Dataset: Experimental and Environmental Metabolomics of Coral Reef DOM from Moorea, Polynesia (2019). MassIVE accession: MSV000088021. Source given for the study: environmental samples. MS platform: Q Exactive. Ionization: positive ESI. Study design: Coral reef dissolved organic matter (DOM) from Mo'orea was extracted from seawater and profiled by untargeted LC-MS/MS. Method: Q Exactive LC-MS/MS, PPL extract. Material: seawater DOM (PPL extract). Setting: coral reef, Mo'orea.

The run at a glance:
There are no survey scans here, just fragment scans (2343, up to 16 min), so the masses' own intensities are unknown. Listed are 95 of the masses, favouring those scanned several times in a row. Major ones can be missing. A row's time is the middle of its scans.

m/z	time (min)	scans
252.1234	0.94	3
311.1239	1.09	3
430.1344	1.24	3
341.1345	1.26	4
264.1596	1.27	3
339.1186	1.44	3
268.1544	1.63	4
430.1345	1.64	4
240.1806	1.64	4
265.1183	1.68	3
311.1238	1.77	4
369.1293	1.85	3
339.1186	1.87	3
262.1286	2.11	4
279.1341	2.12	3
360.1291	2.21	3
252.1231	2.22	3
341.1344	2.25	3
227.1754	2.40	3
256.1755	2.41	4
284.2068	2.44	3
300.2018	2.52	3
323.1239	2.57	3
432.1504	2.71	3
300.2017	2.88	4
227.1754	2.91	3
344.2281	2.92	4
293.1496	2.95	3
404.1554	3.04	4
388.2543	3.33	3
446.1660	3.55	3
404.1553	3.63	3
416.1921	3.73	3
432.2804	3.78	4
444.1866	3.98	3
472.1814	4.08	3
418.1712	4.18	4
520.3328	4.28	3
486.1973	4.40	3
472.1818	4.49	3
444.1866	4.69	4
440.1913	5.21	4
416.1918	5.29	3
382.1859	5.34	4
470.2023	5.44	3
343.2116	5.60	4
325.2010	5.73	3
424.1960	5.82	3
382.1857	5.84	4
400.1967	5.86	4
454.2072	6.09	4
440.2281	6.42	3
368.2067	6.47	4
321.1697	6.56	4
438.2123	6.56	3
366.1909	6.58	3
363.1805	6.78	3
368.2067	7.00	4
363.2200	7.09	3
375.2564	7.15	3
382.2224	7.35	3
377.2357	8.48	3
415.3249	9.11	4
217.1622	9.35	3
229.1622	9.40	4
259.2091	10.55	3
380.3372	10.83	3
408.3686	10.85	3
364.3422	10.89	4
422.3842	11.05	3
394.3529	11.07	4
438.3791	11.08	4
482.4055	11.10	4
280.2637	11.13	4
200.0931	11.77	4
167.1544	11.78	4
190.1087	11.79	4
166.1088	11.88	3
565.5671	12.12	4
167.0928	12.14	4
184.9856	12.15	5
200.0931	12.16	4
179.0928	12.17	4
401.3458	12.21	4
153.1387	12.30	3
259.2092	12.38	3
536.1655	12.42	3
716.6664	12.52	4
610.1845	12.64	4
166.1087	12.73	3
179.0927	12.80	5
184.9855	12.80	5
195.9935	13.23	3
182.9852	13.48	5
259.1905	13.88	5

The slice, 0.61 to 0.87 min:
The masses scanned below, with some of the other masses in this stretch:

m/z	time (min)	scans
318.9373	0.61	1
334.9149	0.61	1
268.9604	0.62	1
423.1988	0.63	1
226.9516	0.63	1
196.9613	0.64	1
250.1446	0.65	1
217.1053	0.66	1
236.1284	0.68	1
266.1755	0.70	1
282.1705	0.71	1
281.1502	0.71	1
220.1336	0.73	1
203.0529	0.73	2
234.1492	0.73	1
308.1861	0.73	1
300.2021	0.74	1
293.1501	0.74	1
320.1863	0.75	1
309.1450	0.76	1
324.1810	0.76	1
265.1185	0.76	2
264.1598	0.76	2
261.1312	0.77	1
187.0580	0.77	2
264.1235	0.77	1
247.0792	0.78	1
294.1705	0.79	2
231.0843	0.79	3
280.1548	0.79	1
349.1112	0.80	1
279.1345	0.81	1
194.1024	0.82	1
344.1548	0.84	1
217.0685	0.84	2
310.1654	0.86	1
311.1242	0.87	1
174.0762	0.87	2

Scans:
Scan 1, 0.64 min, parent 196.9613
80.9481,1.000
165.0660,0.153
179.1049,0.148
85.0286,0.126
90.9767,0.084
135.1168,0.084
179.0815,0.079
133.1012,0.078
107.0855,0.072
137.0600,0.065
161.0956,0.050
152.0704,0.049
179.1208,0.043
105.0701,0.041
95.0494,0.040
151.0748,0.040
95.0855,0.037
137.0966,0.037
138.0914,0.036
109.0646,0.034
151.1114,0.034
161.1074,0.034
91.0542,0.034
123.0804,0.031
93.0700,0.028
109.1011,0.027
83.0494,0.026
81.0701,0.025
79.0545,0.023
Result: Likely inorganic or metal-containing ion. This scan alone may not settle the call.

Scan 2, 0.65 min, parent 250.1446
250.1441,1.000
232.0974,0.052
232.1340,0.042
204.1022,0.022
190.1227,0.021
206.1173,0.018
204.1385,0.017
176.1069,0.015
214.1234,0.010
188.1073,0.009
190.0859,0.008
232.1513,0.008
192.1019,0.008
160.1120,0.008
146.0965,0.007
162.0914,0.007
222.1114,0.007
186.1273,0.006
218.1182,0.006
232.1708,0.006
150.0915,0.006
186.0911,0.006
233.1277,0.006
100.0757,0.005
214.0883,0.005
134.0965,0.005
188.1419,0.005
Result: Ion formula C14H20NO3+; adduct and structure open.
Peak assignments: 250.1441 C14H20NO3+ (precursor); 232.1340 C14H18NO2+; 218.1182 C13H16NO2+; 214.1234 C14H16NO+; 206.1173 C12H16NO2+; 204.1385 C13H18NO+; 204.1022 C12H14NO2+; 192.1019 C11H14NO2+; 190.1227 C12H16NO+; 190.0859 C11H12NO2+; 188.1073 C12H14NO+; 186.1273 C13H16N+; 186.0911 C12H12NO+; 176.1069 C11H14NO+; 162.0914 C10H12NO+; 160.1120 C11H14N+; 150.0915 C9H12NO+; 146.0965 C10H12N+; 134.0965 C9H12N+; 100.0757 C5H10NO+

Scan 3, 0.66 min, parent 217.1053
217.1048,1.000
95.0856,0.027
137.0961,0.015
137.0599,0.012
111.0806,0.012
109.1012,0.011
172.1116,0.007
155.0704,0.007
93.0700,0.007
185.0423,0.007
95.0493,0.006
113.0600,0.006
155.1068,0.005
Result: Low-mass fragments fit 155.1068 C9H15O2+, 155.0704 C8H11O3+, 137.0961 C9H13O+, 111.0806 C7H11O+, 109.1012 C8H13+, 95.0856 C7H11+, 95.0493 C6H7O+, 93.0700 C7H9+. Formula: undetermined. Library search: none.

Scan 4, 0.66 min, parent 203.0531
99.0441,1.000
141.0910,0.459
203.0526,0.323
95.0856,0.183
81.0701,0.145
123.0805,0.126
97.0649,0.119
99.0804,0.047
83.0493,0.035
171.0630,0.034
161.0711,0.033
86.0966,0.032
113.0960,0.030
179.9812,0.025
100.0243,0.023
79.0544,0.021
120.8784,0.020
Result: Tentative composition C6H12NaO6+.
Peak assignments: 203.0526 C6H12NaO6+ (precursor); 99.0441 C5H7O2+

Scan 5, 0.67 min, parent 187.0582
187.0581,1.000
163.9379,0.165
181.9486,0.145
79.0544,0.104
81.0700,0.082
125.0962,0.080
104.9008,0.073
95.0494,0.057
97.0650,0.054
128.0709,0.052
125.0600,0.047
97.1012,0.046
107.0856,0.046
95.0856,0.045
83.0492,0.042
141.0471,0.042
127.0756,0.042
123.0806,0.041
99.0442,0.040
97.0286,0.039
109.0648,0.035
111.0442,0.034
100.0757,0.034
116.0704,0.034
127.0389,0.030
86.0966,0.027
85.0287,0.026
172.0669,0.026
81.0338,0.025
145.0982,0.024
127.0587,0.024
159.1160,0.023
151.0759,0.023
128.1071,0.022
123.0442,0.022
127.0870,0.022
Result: Low-mass fragments fit 127.0389 C6H7O3+, 109.0648 C7H9O+, 83.0492 C5H7O+. Formula: undetermined. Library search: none.

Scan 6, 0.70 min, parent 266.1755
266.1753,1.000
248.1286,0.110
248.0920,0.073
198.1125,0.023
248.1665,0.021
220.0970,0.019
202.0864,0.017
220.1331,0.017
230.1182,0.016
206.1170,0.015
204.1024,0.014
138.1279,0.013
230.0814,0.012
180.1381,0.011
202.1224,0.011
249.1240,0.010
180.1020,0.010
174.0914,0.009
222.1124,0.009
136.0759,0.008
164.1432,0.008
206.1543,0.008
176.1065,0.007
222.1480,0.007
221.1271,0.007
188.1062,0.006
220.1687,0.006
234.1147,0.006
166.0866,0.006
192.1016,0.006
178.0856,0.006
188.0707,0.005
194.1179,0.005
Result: Ion formula C15H24NO3+; adduct and structure open. This scan alone may not settle the call.

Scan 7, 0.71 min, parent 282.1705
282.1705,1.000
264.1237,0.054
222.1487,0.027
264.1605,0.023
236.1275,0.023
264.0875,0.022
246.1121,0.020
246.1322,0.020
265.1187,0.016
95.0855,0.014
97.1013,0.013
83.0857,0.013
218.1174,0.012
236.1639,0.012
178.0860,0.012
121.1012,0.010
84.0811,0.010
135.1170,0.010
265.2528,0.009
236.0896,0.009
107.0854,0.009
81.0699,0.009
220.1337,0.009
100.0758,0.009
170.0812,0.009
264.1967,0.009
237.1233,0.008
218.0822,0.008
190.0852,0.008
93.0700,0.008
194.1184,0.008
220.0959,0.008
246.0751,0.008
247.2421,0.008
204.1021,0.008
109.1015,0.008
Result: Tentative composition C15H24NO4+.
Peak assignments: 282.1705 C15H24NO4+ (precursor); 264.1605 C15H22NO3+; 236.1639 C14H22NO2+; 236.1275 C13H18NO3+; 222.1487 C13H20NO2+; 220.1337 C13H18NO2+; 218.1174 C13H16NO2+; 204.1021 C12H14NO2+; 194.1184 C11H16NO2+; 178.0860 C10H12NO2+; 170.0812 C8H12NO3+; 135.1170 C10H15+; 121.1012 C9H13+; 109.1015 C8H13+; 107.0854 C8H11+; 100.0758 C5H10NO+; 97.1013 C7H13+; 95.0855 C7H11+; 93.0700 C7H9+; 84.0811 C5H10N+; 83.0857 C6H11+; 81.0699 C6H9+

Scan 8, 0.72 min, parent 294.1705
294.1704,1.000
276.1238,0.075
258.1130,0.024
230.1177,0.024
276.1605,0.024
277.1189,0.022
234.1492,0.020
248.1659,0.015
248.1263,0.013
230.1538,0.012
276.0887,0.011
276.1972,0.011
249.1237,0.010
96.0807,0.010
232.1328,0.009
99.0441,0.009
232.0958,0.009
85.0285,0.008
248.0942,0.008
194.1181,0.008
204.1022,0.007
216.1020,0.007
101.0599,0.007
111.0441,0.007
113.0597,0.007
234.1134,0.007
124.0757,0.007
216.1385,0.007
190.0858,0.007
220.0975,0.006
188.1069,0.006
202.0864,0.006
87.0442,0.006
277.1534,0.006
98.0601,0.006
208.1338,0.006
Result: Ion formula C16H24NO4+; adduct and structure open. This scan alone may not settle the call.

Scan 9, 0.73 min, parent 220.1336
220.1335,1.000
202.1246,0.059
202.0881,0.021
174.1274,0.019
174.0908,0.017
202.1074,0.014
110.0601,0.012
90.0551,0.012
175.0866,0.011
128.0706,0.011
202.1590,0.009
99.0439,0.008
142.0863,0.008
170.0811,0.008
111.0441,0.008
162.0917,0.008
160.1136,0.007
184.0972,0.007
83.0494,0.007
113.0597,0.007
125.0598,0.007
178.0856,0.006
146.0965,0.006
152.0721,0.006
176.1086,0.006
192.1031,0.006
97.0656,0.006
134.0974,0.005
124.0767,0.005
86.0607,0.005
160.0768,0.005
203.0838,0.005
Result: Likely formula C13H17NO2 ([M+H]+, ion C13H18NO2+).

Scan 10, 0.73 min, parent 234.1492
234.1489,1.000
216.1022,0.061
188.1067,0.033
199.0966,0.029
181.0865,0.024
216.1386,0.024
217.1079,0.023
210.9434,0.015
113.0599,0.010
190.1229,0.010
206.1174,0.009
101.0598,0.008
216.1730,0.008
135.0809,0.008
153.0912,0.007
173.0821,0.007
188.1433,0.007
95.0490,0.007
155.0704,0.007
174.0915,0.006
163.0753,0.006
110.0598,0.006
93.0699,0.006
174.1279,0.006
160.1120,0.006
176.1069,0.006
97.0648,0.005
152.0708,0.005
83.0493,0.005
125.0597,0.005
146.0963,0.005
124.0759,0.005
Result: Tentative composition C14H20NO2+. This scan alone may not settle the call.

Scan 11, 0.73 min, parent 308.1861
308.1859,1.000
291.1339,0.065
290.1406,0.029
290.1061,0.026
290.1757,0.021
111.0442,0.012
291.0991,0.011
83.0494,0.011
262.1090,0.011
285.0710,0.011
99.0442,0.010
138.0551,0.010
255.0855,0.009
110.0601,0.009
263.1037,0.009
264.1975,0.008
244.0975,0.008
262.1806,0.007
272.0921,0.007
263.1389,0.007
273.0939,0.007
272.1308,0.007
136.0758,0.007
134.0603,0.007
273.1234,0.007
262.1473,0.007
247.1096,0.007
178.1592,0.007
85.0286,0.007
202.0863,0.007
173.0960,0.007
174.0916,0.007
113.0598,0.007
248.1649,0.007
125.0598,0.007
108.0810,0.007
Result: Tentative composition C17H26NO4+.

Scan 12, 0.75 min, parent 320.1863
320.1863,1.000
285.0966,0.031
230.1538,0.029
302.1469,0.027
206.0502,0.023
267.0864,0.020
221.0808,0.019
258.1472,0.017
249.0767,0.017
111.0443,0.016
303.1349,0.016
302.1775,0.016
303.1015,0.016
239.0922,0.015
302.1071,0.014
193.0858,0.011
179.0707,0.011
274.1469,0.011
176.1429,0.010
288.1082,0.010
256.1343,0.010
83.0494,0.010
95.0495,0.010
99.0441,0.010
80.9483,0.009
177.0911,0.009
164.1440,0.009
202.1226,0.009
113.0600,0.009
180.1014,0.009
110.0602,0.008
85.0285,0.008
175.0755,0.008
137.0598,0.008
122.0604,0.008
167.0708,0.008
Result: Tentative composition C18H26NO4+. This scan alone may not settle the call.
Peak assignments: 320.1863 C18H26NO4+ (precursor); 256.1343 C16H18NO2+; 230.1538 C15H20NO+; 221.0808 C12H13O4+; 202.1226 C13H16NO+; 193.0858 C11H13O3+; 180.1014 C10H14NO2+; 179.0707 C10H11O3+; 177.0911 C11H13O2+; 176.1429 C12H18N+; 175.0755 C11H11O2+; 167.0708 C9H11O3+; 164.1440 C11H18N+; 137.0598 C8H9O2+; 122.0604 C7H8NO+; 113.0600 C6H9O2+; 111.0443 C6H7O2+; 110.0602 C6H8NO+; 99.0441 C5H7O2+; 95.0495 C6H7O+; 85.0285 C4H5O2+; 83.0494 C5H7O+

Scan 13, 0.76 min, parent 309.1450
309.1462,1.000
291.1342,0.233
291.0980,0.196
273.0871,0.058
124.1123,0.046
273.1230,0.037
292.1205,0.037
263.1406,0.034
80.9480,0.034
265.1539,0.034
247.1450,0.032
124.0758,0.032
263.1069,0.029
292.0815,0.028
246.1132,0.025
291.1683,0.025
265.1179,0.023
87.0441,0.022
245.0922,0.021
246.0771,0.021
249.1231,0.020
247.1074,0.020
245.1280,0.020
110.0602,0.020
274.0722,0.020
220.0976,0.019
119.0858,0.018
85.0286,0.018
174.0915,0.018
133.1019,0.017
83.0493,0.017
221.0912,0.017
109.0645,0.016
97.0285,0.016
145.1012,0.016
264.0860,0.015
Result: Ion formula C15H21N2O5+; adduct and structure open. This scan alone may not settle the call.

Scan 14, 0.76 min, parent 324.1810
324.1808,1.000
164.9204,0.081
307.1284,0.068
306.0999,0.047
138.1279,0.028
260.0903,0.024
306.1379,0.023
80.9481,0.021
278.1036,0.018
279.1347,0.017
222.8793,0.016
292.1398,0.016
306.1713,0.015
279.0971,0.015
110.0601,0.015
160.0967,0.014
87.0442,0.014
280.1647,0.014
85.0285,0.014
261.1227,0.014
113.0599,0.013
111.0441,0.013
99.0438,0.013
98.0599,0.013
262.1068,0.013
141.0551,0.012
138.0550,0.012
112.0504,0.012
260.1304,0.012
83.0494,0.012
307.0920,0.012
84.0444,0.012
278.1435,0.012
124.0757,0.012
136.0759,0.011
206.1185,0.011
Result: Tentative composition C17H26NO5+. This scan alone may not settle the call.

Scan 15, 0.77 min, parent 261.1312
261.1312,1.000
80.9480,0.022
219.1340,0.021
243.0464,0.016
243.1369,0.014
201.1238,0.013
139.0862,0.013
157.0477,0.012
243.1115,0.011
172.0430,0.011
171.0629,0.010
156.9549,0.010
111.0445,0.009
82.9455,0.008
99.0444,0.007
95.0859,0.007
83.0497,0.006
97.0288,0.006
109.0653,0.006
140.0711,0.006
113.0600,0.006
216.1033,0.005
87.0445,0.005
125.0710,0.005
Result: Tentative composition C10H22NaO6+. This scan alone may not settle the call.

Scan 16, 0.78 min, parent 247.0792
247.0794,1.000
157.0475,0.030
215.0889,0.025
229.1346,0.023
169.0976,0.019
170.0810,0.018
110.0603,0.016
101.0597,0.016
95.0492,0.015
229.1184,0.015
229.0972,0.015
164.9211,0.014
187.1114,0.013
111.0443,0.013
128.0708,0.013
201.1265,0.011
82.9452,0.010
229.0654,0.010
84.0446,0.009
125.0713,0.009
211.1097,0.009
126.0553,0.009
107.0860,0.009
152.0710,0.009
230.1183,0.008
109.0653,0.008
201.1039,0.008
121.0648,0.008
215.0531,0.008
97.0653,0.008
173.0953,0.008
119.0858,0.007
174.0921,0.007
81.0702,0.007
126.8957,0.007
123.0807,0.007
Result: Tentative composition C8H16NaO7+.

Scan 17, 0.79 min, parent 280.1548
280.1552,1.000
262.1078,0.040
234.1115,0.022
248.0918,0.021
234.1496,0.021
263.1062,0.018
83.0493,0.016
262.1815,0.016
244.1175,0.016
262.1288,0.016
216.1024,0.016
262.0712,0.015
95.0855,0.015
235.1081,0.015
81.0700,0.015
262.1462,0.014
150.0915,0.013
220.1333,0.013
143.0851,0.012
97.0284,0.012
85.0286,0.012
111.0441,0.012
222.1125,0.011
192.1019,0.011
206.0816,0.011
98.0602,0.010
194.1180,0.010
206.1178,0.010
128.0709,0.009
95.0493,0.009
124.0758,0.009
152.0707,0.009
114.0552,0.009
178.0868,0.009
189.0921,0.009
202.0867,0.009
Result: Ion formula C15H22NO4+; adduct and structure open. This scan alone may not settle the call.
Peak assignments: 280.1552 C15H22NO4+ (precursor); 234.1496 C14H20NO2+; 222.1125 C12H16NO3+; 220.1333 C13H18NO2+; 216.1024 C13H14NO2+; 206.1178 C12H16NO2+; 206.0816 C11H12NO3+; 202.0867 C12H12NO2+; 194.1180 C11H16NO2+; 192.1019 C11H14NO2+; 189.0921 C12H13O2+; 178.0868 C10H12NO2+; 152.0707 C8H10NO2+; 150.0915 C9H12NO+; 143.0851 C11H11+; 128.0709 C6H10NO2+; 124.0758 C7H10NO+; 114.0552 C5H8NO2+; 111.0441 C6H7O2+; 98.0602 C5H8NO+; 97.0284 C5H5O2+; 95.0855 C7H11+; 95.0493 C6H7O+; 85.0286 C4H5O2+; 83.0493 C5H7O+; 81.0700 C6H9+

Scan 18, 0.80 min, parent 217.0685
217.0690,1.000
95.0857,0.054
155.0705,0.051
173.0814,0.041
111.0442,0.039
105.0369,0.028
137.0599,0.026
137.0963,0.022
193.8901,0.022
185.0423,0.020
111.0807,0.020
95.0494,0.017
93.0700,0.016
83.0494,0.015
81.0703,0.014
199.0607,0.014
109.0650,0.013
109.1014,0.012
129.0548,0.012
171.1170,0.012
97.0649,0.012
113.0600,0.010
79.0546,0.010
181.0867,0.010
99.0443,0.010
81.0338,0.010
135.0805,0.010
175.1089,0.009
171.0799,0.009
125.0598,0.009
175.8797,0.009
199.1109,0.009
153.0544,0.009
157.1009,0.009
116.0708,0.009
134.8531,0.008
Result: Likely formula C7H14O6 ([M+Na]+, ion C7H14NaO6+).

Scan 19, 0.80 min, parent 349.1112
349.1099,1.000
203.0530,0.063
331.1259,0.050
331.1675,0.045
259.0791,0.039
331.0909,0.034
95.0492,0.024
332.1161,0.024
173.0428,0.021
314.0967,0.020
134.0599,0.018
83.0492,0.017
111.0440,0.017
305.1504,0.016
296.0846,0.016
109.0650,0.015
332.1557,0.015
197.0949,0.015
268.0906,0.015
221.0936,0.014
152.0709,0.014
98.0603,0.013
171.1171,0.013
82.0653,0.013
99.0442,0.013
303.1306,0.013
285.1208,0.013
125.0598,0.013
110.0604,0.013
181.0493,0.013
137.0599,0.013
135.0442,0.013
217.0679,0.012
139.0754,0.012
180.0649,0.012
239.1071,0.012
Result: Tentative composition C12H22NaO10+. This scan alone may not settle the call.

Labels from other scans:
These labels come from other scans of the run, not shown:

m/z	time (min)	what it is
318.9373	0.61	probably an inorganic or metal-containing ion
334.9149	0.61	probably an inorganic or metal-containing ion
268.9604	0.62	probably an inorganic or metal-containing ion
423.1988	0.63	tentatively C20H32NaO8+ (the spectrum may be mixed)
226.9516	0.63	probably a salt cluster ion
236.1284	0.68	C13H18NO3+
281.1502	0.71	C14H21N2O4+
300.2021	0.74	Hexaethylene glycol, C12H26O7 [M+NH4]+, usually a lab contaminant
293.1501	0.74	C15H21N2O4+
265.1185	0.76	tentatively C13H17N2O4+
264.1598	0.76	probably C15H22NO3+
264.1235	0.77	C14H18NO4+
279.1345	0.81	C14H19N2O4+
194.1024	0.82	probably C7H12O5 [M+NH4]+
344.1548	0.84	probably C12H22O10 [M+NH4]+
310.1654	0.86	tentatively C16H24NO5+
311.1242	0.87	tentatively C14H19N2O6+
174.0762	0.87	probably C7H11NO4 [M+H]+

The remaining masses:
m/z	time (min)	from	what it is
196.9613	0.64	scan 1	probably an inorganic or metal-containing ion
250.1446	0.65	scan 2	C14H20NO3+
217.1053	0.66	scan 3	unassigned
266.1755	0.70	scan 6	probably C15H24NO3+
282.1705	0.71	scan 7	tentatively C15H24NO4+
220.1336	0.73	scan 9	probably C13H17NO2 [M+H]+
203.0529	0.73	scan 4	tentatively C6H12NaO6+
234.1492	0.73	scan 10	tentatively C14H20NO2+
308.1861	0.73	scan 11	tentatively C17H26NO4+
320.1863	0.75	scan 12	tentatively C18H26NO4+
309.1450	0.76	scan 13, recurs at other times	probably C15H21N2O5+ (perhaps background, or a peak's tail)
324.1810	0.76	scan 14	tentatively C17H26NO5+
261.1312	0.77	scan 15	tentatively C10H22NaO6+
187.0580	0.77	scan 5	unassigned
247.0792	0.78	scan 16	tentatively C8H16NaO7+
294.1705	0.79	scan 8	probably C16H24NO4+
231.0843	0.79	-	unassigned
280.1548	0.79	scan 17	probably C15H22NO4+
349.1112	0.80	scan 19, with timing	probably [M+Na]+ of the molecule that gives 344.1548 (C12H22O10)
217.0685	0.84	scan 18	probably C7H14O6 [M+Na]+

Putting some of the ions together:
- At 0.84 min, 2 masses probably come from one molecule, C12H22O10: 344.1548 [M+NH4]+ and 349.1112 [M+Na]+.